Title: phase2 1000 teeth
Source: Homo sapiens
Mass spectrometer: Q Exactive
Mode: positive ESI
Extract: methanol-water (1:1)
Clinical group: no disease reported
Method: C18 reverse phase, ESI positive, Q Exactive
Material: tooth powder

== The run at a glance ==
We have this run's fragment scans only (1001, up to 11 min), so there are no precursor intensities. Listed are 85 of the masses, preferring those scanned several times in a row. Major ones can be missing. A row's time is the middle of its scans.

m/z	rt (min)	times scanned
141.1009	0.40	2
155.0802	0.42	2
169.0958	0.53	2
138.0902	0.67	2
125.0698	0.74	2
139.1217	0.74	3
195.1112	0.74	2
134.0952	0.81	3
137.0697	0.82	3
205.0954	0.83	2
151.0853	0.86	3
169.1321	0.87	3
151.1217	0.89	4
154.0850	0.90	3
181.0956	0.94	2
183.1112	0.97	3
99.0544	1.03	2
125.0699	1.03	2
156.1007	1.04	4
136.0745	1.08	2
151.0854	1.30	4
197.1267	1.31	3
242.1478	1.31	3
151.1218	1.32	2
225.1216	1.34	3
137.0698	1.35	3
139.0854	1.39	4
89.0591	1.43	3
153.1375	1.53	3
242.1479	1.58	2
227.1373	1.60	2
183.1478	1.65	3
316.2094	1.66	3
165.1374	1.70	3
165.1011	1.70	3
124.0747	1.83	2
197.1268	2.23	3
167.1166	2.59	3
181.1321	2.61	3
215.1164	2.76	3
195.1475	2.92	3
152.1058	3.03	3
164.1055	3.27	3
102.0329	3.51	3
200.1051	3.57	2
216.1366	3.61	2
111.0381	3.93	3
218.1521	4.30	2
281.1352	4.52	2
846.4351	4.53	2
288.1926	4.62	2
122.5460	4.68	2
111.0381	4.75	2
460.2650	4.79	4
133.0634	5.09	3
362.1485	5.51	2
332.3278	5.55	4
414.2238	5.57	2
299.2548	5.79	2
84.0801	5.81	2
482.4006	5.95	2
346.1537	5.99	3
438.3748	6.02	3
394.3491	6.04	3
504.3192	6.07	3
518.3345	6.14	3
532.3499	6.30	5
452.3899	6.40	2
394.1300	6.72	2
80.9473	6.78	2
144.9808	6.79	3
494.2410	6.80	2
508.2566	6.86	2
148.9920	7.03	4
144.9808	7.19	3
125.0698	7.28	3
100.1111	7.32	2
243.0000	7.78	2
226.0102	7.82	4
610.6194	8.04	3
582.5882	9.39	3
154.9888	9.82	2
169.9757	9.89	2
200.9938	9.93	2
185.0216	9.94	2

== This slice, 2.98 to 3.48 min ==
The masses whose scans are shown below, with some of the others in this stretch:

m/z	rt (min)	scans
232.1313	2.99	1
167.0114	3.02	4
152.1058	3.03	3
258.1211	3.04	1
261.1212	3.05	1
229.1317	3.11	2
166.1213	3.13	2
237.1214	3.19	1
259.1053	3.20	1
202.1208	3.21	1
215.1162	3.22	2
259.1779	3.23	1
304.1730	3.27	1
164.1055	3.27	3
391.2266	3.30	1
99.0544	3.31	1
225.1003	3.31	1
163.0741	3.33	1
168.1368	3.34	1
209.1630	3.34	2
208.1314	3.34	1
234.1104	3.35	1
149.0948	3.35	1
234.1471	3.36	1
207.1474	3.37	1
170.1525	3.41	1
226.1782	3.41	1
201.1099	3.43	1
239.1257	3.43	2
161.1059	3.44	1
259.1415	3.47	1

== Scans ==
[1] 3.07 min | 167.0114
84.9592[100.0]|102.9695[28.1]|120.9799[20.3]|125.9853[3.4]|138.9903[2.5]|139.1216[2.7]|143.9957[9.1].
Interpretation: Likely inorganic or metal-containing ion. Estimated probability 0.80.

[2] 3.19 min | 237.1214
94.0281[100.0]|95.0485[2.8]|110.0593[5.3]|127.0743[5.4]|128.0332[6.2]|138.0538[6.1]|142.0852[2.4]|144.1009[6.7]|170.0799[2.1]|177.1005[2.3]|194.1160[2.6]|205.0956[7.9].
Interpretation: Ion formula C12H17N2O3+; adduct and structure open. Estimated probability 0.99.
Peak formulas, by exact mass: 205.0956 C11H13N2O2+ loss of CH4O | 144.1009 C7H14NO2+ loss of C5H3NO | 138.0538 C7H8NO2+ loss of C5H9NO | 128.0332 C5H6NO3+ loss of C7H11N | 127.0743 C7H11O2+ loss of C5H6N2O | 110.0593 C6H8NO+ loss of C6H9NO2 | 94.0281 C5H4NO+ loss of C7H13NO2

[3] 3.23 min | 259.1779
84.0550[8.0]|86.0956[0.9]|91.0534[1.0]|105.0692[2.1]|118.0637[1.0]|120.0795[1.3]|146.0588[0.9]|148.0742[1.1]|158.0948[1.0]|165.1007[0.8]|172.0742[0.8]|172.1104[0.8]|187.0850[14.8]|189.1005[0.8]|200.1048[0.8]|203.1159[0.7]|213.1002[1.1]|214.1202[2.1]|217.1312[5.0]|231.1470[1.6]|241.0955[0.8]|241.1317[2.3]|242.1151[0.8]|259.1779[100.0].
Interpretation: Ion formula probably C16H23N2O+. Estimated probability 0.61.
Peak formulas, by exact mass: 259.1779 C16H23N2O+ (precursor) | 231.1470 C14H19N2O+ loss of C2H4 | 217.1312 C13H17N2O+ loss of C3H6 | 214.1202 C14H16NO+ loss of C2H7N | 203.1159 C12H15N2O+ loss of C4H8 | 200.1048 C13H14NO+ loss of C3H9N | 189.1005 C11H13N2O+ loss of C5H10 | 187.0850 C11H11N2O+ loss of C5H12 | 172.1104 C12H14N+ loss of C4H9NO | 172.0742 C11H10NO+ loss of C5H13N | 165.1007 C9H13N2O+ loss of C7H10 | 158.0948 C11H12N+ loss of C5H11NO | 148.0742 C9H10NO+ loss of C7H13N | 146.0588 C9H8NO+ loss of C7H15N | 120.0795 C8H10N+ loss of C8H13NO | 118.0637 C8H8N+ loss of C8H15NO | 105.0692 C8H9+ loss of C8H14N2O | 91.0534 C7H7+ loss of C9H16N2O | 86.0956 C5H12N+ loss of C11H11NO

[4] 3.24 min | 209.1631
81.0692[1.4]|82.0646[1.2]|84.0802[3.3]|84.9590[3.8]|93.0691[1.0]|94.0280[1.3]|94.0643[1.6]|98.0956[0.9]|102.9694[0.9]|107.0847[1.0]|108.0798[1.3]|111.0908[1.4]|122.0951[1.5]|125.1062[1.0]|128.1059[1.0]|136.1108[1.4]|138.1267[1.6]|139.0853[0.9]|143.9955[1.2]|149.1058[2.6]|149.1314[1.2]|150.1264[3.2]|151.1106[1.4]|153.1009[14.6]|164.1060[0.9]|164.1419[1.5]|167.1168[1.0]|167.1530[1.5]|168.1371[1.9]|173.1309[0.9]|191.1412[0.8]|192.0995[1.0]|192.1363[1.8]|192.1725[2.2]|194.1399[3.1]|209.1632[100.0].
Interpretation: Ion formula C12H21N2O+; adduct and structure open. Estimated probability 0.99.
Peak formulas, by exact mass: 209.1632 C12H21N2O+ (precursor) | 194.1399 C11H18N2O+• | 192.1363 C12H18NO+ loss of NH3 | 168.1371 C10H18NO+ loss of C2H3N | 167.1530 C10H19N2+ loss of C2H2O | 167.1168 C9H15N2O+ loss of C3H6 | 164.1419 C11H18N+ loss of CH3NO | 164.1060 C10H14NO+ loss of C2H7N | 153.1009 C8H13N2O+ loss of C4H8 | 151.1106 C10H15O+ loss of C2H6N2 | 150.1264 C10H16N+ loss of C2H5NO | 149.1314 C11H17+ loss of CH4N2O | 149.1058 C9H13N2+ loss of C3H8O | 139.0853 C7H11N2O+ loss of C5H10 | 138.1267 C9H16N+ loss of C3H5NO | 136.1108 C9H14N+ loss of C3H7NO | 128.1059 C7H14NO+ loss of C5H7N | 125.1062 C7H13N2+ loss of C5H8O | 122.0951 C8H12N+ loss of C4H9NO | 111.0908 C6H11N2+ loss of C6H10O | 108.0798 C7H10N+ loss of C5H11NO | 107.0847 C8H11+ loss of C4H10N2O | 98.0956 C6H12N+ loss of C6H9NO | 94.0643 C6H8N+ loss of C6H13NO | 94.0280 C5H4NO+ loss of C7H17N | 93.0691 C7H9+ loss of C5H12N2O | 84.0802 C5H10N+ loss of C7H11NO | 82.0646 C5H8N+ loss of C7H13NO | 81.0692 C6H9+ loss of C6H12N2O

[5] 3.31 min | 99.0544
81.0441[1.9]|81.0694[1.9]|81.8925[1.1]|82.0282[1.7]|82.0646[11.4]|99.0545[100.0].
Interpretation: Likely formula C4H6N2O ([M+H]+, ion C4H7N2O+).

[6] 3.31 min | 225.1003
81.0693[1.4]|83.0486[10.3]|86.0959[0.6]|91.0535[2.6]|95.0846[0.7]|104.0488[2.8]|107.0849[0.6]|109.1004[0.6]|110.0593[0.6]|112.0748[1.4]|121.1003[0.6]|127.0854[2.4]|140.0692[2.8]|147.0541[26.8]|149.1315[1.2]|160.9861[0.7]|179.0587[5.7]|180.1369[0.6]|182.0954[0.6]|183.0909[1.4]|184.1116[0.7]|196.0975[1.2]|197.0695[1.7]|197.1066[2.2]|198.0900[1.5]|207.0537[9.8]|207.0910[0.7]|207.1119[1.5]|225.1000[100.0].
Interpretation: Ion formula probably C14H13N2O+. Estimated probability 0.82.
Peak formulas, by exact mass: 225.1000 C14H13N2O+ (precursor) | 198.0900 C13H12NO+ loss of HCN | 197.1066 C13H13N2+ loss of CO | 197.0695 C12H9N2O+ loss of C2H4 | 183.0909 C12H11N2+ loss of C2H2O | 179.0587 C12H7N2+ loss of C2H6O | 147.0541 C8H7N2O+ loss of C6H6 | 104.0488 C7H6N+ loss of C7H7NO | 91.0535 C7H7+ loss of C7H6N2O | 83.0486 C5H7O+ loss of C9H6N2 | 81.0693 C6H9+ loss of C8H4N2O

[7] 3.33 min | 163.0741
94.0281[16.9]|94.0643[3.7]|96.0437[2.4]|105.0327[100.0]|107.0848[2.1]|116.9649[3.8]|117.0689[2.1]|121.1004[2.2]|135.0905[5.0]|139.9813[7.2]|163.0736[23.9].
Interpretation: Likely formula C10H10O2 ([M+H]+, ion C10H11O2+). This scan alone may not settle the call. Estimated probability 0.81.
Peak formulas, by exact mass: 163.0736 C10H11O2+ (precursor) | 105.0327 C7H5O+ loss of C3H6O
Candidates for C10H10O2 [M+H]+, with the chance of each: 31% Allyl benzoate, C=CCOC(=O)c1ccccc1 | 8% 3-methyl-2,4-benzodioxepine, CC1OC=c2ccccc2=CO1 | 7% 1-(7-methoxycyclohepta-1,3,4,6-tetraen-1-yl)ethanone, COC1=CC=C=CC=C1C(C)=O | 54% not listed

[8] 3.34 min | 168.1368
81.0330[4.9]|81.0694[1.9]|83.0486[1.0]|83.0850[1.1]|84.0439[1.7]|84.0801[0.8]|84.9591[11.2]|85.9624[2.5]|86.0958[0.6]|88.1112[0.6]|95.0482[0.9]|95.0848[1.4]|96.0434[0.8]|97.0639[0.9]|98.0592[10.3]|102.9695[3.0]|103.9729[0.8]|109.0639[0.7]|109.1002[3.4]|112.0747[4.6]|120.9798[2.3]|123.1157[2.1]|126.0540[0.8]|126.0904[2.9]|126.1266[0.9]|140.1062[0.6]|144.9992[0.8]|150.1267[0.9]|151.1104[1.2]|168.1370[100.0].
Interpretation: Likely formula C10H17NO ([M+H]+, ion C10H18NO+). This scan alone may not settle the call. Estimated probability 0.77.
Peak formulas, by exact mass: 168.1370 C10H18NO+ (precursor) | 151.1104 C10H15O+ loss of NH3 | 150.1267 C10H16N+ loss of H2O | 140.1062 C8H14NO+ loss of C2H4 | 126.1266 C8H16N+ loss of C2H2O | 126.0904 C7H12NO+ loss of C3H6 | 123.1157 C9H15+ loss of CH3NO | 112.0747 C6H10NO+ loss of C4H8 | 109.1002 C8H13+ loss of C2H5NO | 109.0639 C7H9O+ loss of C3H9N | 98.0592 C5H8NO+ loss of C5H10 | 97.0639 C6H9O+ loss of C4H9N | 96.0434 C5H6NO+ loss of C5H12 | 95.0848 C7H11+ loss of C3H7NO | 95.0482 C6H7O+ loss of C4H11N | 88.1112 C5H14N+ loss of C5H4O | 86.0958 C5H12N+ loss of C5H6O | 84.0801 C5H10N+ loss of C5H8O | 84.0439 C4H6NO+ loss of C6H12 | 83.0850 C6H11+ loss of C4H7NO | 83.0486 C5H7O+ loss of C5H11N | 81.0694 C6H9+ loss of C4H9NO | 81.0330 C5H5O+ loss of C5H13N

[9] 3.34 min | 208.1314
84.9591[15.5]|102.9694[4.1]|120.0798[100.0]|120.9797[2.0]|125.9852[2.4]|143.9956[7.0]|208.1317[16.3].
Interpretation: Ion formula probably C12H18NO2+. Estimated probability 0.81.
Peak formulas, by exact mass: 208.1317 C12H18NO2+ (precursor) | 120.0798 C8H10N+ loss of C4H8O2

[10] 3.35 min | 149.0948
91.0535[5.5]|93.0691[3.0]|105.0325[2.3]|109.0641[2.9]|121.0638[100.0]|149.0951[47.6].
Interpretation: Ion formula C10H13O+; adduct and structure open. Estimated probability 1.00.
Peak formulas, by exact mass: 149.0951 C10H13O+ (precursor) | 121.0638 C8H9O+ loss of C2H4 | 91.0535 C7H7+ loss of C3H6O

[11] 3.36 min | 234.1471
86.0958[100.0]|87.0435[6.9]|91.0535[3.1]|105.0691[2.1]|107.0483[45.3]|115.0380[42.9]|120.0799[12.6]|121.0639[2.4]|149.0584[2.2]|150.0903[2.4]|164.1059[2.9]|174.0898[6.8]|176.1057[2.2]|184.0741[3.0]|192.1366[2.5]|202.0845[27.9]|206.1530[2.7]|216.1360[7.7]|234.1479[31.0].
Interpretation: Ion formula C14H20NO2+; adduct and structure open. Estimated probability 1.00.
Peak formulas, by exact mass: 234.1479 C14H20NO2+ (precursor) | 216.1360 C14H18NO+ loss of H2O | 174.0898 C11H12NO+ loss of C3H8O | 120.0799 C8H10N+ loss of C6H10O2 | 107.0483 C7H7O+ loss of C7H13NO | 87.0435 C4H7O2+ loss of C10H13N | 86.0958 C5H12N+ loss of C9H8O2

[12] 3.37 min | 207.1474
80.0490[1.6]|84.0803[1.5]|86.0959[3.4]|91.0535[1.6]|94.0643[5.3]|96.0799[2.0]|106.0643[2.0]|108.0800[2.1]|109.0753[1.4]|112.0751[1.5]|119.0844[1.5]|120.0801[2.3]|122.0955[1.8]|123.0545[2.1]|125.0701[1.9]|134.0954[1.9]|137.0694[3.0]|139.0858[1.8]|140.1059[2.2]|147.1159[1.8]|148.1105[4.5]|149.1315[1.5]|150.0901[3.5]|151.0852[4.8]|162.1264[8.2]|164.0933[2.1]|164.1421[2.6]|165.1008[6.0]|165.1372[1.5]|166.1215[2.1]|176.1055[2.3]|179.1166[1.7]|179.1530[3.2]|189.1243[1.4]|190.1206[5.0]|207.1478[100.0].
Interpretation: Likely formula C12H18N2O ([M+H]+, ion C12H19N2O+). Estimated probability 0.84.
Peak formulas, by exact mass: 207.1478 C12H19N2O+ (precursor) | 190.1206 C12H16NO+ loss of NH3 | 179.1530 C11H19N2+ loss of CO | 179.1166 C10H15N2O+ loss of C2H4 | 176.1055 C11H14NO+ loss of CH5N | 166.1215 C10H16NO+ loss of C2H3N | 165.1372 C10H17N2+ loss of C2H2O | 165.1008 C9H13N2O+ loss of C3H6 | 164.1421 C11H18N+ loss of HNCO | 164.0933 C9H12N2O+• | 162.1264 C11H16N+ loss of CH3NO | 151.0852 C8H11N2O+ loss of C4H8 | 150.0901 C9H12NO+ loss of C3H7N | 149.1315 C11H17+ loss of CH2N2O | 148.1105 C10H14N+ loss of C2H5NO | 147.1159 C11H15+ loss of CH4N2O | 140.1059 C8H14NO+ loss of C4H5N | 139.0858 C7H11N2O+ loss of C5H8 | 137.0694 C7H9N2O+ loss of C5H10 | 134.0954 C9H12N+ loss of C3H7NO | 125.0701 C6H9N2O+ loss of C6H10 | 123.0545 C6H7N2O+ loss of C6H12 | 122.0955 C8H12N+ loss of C4H7NO | 120.0801 C8H10N+ loss of C4H9NO | 119.0844 C9H11+ loss of C3H8N2O | 112.0751 C6H10NO+ loss of C6H9N | 109.0753 C6H9N2+ loss of C6H10O | 108.0800 C7H10N+ loss of C5H9NO | 106.0643 C7H8N+ loss of C5H11NO | 96.0799 C6H10N+ loss of C6H9NO | 94.0643 C6H8N+ loss of C6H11NO | 91.0535 C7H7+ loss of C5H12N2O | 86.0959 C5H12N+ loss of C7H7NO | 84.0803 C5H10N+ loss of C7H9NO | 80.0490 C5H6N+ loss of C7H13NO

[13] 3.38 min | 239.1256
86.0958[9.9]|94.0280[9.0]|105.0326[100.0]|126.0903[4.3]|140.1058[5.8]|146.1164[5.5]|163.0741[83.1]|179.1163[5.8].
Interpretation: Likely formula C13H18O4 ([M+H]+, ion C13H19O4+). Estimated probability 0.95. Likely class: Benzene and substituted derivatives.
Peak formulas, by exact mass: 163.0741 C10H11O2+ loss of C3H8O2 | 105.0326 C7H5O+ loss of C6H14O3

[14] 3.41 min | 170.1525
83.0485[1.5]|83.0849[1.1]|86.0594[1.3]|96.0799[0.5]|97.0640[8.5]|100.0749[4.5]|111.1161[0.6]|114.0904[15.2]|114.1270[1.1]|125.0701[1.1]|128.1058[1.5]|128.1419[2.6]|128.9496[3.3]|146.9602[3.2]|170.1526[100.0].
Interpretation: Likely formula C10H19NO ([M+H]+, ion C10H20NO+). Estimated probability 0.98.
Peak formulas, by exact mass: 170.1526 C10H20NO+ (precursor) | 128.1419 C8H18N+ loss of C2H2O | 128.1058 C7H14NO+ loss of C3H6 | 114.1270 C7H16N+ loss of C3H4O | 114.0904 C6H12NO+ loss of C4H8 | 100.0749 C5H10NO+ loss of C5H10 | 97.0640 C6H9O+ loss of C4H11N | 86.0594 C4H8NO+ loss of C6H12 | 83.0849 C6H11+ loss of C4H9NO | 83.0485 C5H7O+ loss of C5H13N
Candidates for C10H19NO [M+H]+, with the chance of each: 27% N-(2-methylpropyl)hex-2-enamide, CCCC=CC(=O)NCC(C)C | 73% not listed

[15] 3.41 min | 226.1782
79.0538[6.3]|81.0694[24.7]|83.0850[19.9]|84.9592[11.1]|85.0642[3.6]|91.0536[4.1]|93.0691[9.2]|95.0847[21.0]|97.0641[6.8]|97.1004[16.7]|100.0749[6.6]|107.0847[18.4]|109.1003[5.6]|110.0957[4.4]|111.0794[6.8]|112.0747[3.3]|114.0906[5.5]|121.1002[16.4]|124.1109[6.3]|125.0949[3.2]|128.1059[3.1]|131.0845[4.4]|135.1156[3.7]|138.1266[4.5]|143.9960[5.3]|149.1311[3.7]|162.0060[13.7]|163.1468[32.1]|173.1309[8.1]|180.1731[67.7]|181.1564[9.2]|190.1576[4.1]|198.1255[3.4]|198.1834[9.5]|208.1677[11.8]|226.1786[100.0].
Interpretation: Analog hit: Brassylic acid | O=C(O)CCCCCCCCCCCC(=O)O | [M+H-H2O]+ | delta -0.9840 | +HN -O. That gives C13H24NO2+. The scaffold is a hypothesis.
Peak formulas, by exact mass: 226.1786 C13H24NO2+ (precursor) | 208.1677 C13H22NO+ loss of H2O | 190.1576 C13H20N+ loss of 2 H2O | 181.1564 C12H21O+ loss of CH3NO | 180.1731 C12H22N+ loss of CH2O2 | 173.1309 C13H17+ loss of 2 H2O + NH3 | 163.1468 C12H19+ loss of CH5NO2 | 149.1311 C11H17+ loss of C2H7NO2 | 138.1266 C9H16N+ loss of C4H8O2 | 135.1156 C10H15+ loss of C3H9NO2 | 131.0845 C10H11+ | 128.1059 C7H14NO+ loss of C6H10O | 125.0949 C8H13O+ loss of C5H11NO | 124.1109 C8H14N+ loss of C5H10O2 | 121.1002 C9H13+ loss of C4H11NO2 | 114.0906 C6H12NO+ loss of C7H12O | 111.0794 C7H11O+ loss of C6H13NO | 110.0957 C7H12N+ loss of C6H12O2 | 109.1003 C8H13+ loss of C5H11NO2 | 107.0847 C8H11+ loss of C5H13NO2 | 100.0749 C5H10NO+ loss of C8H14O | 97.1004 C7H13+ loss of C6H11NO2 | 97.0641 C6H9O+ loss of C7H15NO | 95.0847 C7H11+ loss of C6H13NO2 | 93.0691 C7H9+ loss of C6H15NO2 | 91.0536 C7H7+ | 85.0642 C5H9O+ loss of C8H15NO | 83.0850 C6H11+ loss of C7H13NO2 | 81.0694 C6H9+ loss of C7H15NO2 | 79.0538 C6H7+ loss of C7H17NO2

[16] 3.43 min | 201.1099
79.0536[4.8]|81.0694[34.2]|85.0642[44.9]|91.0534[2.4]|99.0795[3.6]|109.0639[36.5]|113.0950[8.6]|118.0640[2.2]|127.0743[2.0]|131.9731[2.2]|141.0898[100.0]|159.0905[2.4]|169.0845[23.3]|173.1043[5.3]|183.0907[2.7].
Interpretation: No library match. Ranked ion formulas (unconfirmed): C10H17O4+, score 0.32. Mass differences fit CH4O to 169.0845, C2H4O2 to 141.0898. By mass alone: 141.0898 C8H13O2+, 113.0950 C7H13O+, 109.0639 C7H9O+, 85.0642 C5H9O+, 81.0694 C6H9+.

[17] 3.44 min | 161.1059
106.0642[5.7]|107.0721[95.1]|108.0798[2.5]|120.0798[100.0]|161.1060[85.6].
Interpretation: Ion formula C10H13N2+; adduct and structure open. Estimated probability 1.00. Likely class: Organonitrogen compounds.
Peak formulas, by exact mass: 161.1060 C10H13N2+ (precursor) | 120.0798 C8H10N+ loss of C2H3N | 107.0721 C7H9N+• | 106.0642 C7H8N+ loss of C3H5N

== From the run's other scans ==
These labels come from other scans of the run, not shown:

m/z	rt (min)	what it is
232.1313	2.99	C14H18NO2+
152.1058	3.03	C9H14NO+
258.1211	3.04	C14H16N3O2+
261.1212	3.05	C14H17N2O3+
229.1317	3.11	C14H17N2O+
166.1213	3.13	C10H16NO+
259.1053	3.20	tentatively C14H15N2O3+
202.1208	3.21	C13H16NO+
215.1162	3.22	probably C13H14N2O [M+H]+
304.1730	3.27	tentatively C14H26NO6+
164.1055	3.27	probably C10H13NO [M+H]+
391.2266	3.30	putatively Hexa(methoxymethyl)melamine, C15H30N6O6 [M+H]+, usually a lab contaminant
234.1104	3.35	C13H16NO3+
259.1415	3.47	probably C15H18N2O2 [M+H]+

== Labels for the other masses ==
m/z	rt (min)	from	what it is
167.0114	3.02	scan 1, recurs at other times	probably an inorganic or metal-containing ion (perhaps background, or a peak's tail)
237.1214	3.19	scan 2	C12H17N2O3+
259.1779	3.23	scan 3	tentatively C16H23N2O+
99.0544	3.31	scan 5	probably C4H6N2O [M+H]+
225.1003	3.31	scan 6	tentatively C14H13N2O+
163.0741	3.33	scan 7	probably C10H10O2 [M+H]+
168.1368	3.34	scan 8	probably C10H17NO [M+H]+
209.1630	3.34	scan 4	C12H21N2O+
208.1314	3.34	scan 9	tentatively C12H18NO2+
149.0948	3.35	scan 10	C10H13O+
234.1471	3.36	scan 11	C14H20NO2+
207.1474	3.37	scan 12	probably C12H18N2O [M+H]+
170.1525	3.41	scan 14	probably C10H19NO [M+H]+
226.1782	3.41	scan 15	C13H24NO2+
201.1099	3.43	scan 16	unknown
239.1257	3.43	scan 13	probably C13H18O4 [M+H]+
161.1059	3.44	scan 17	C10H13N2+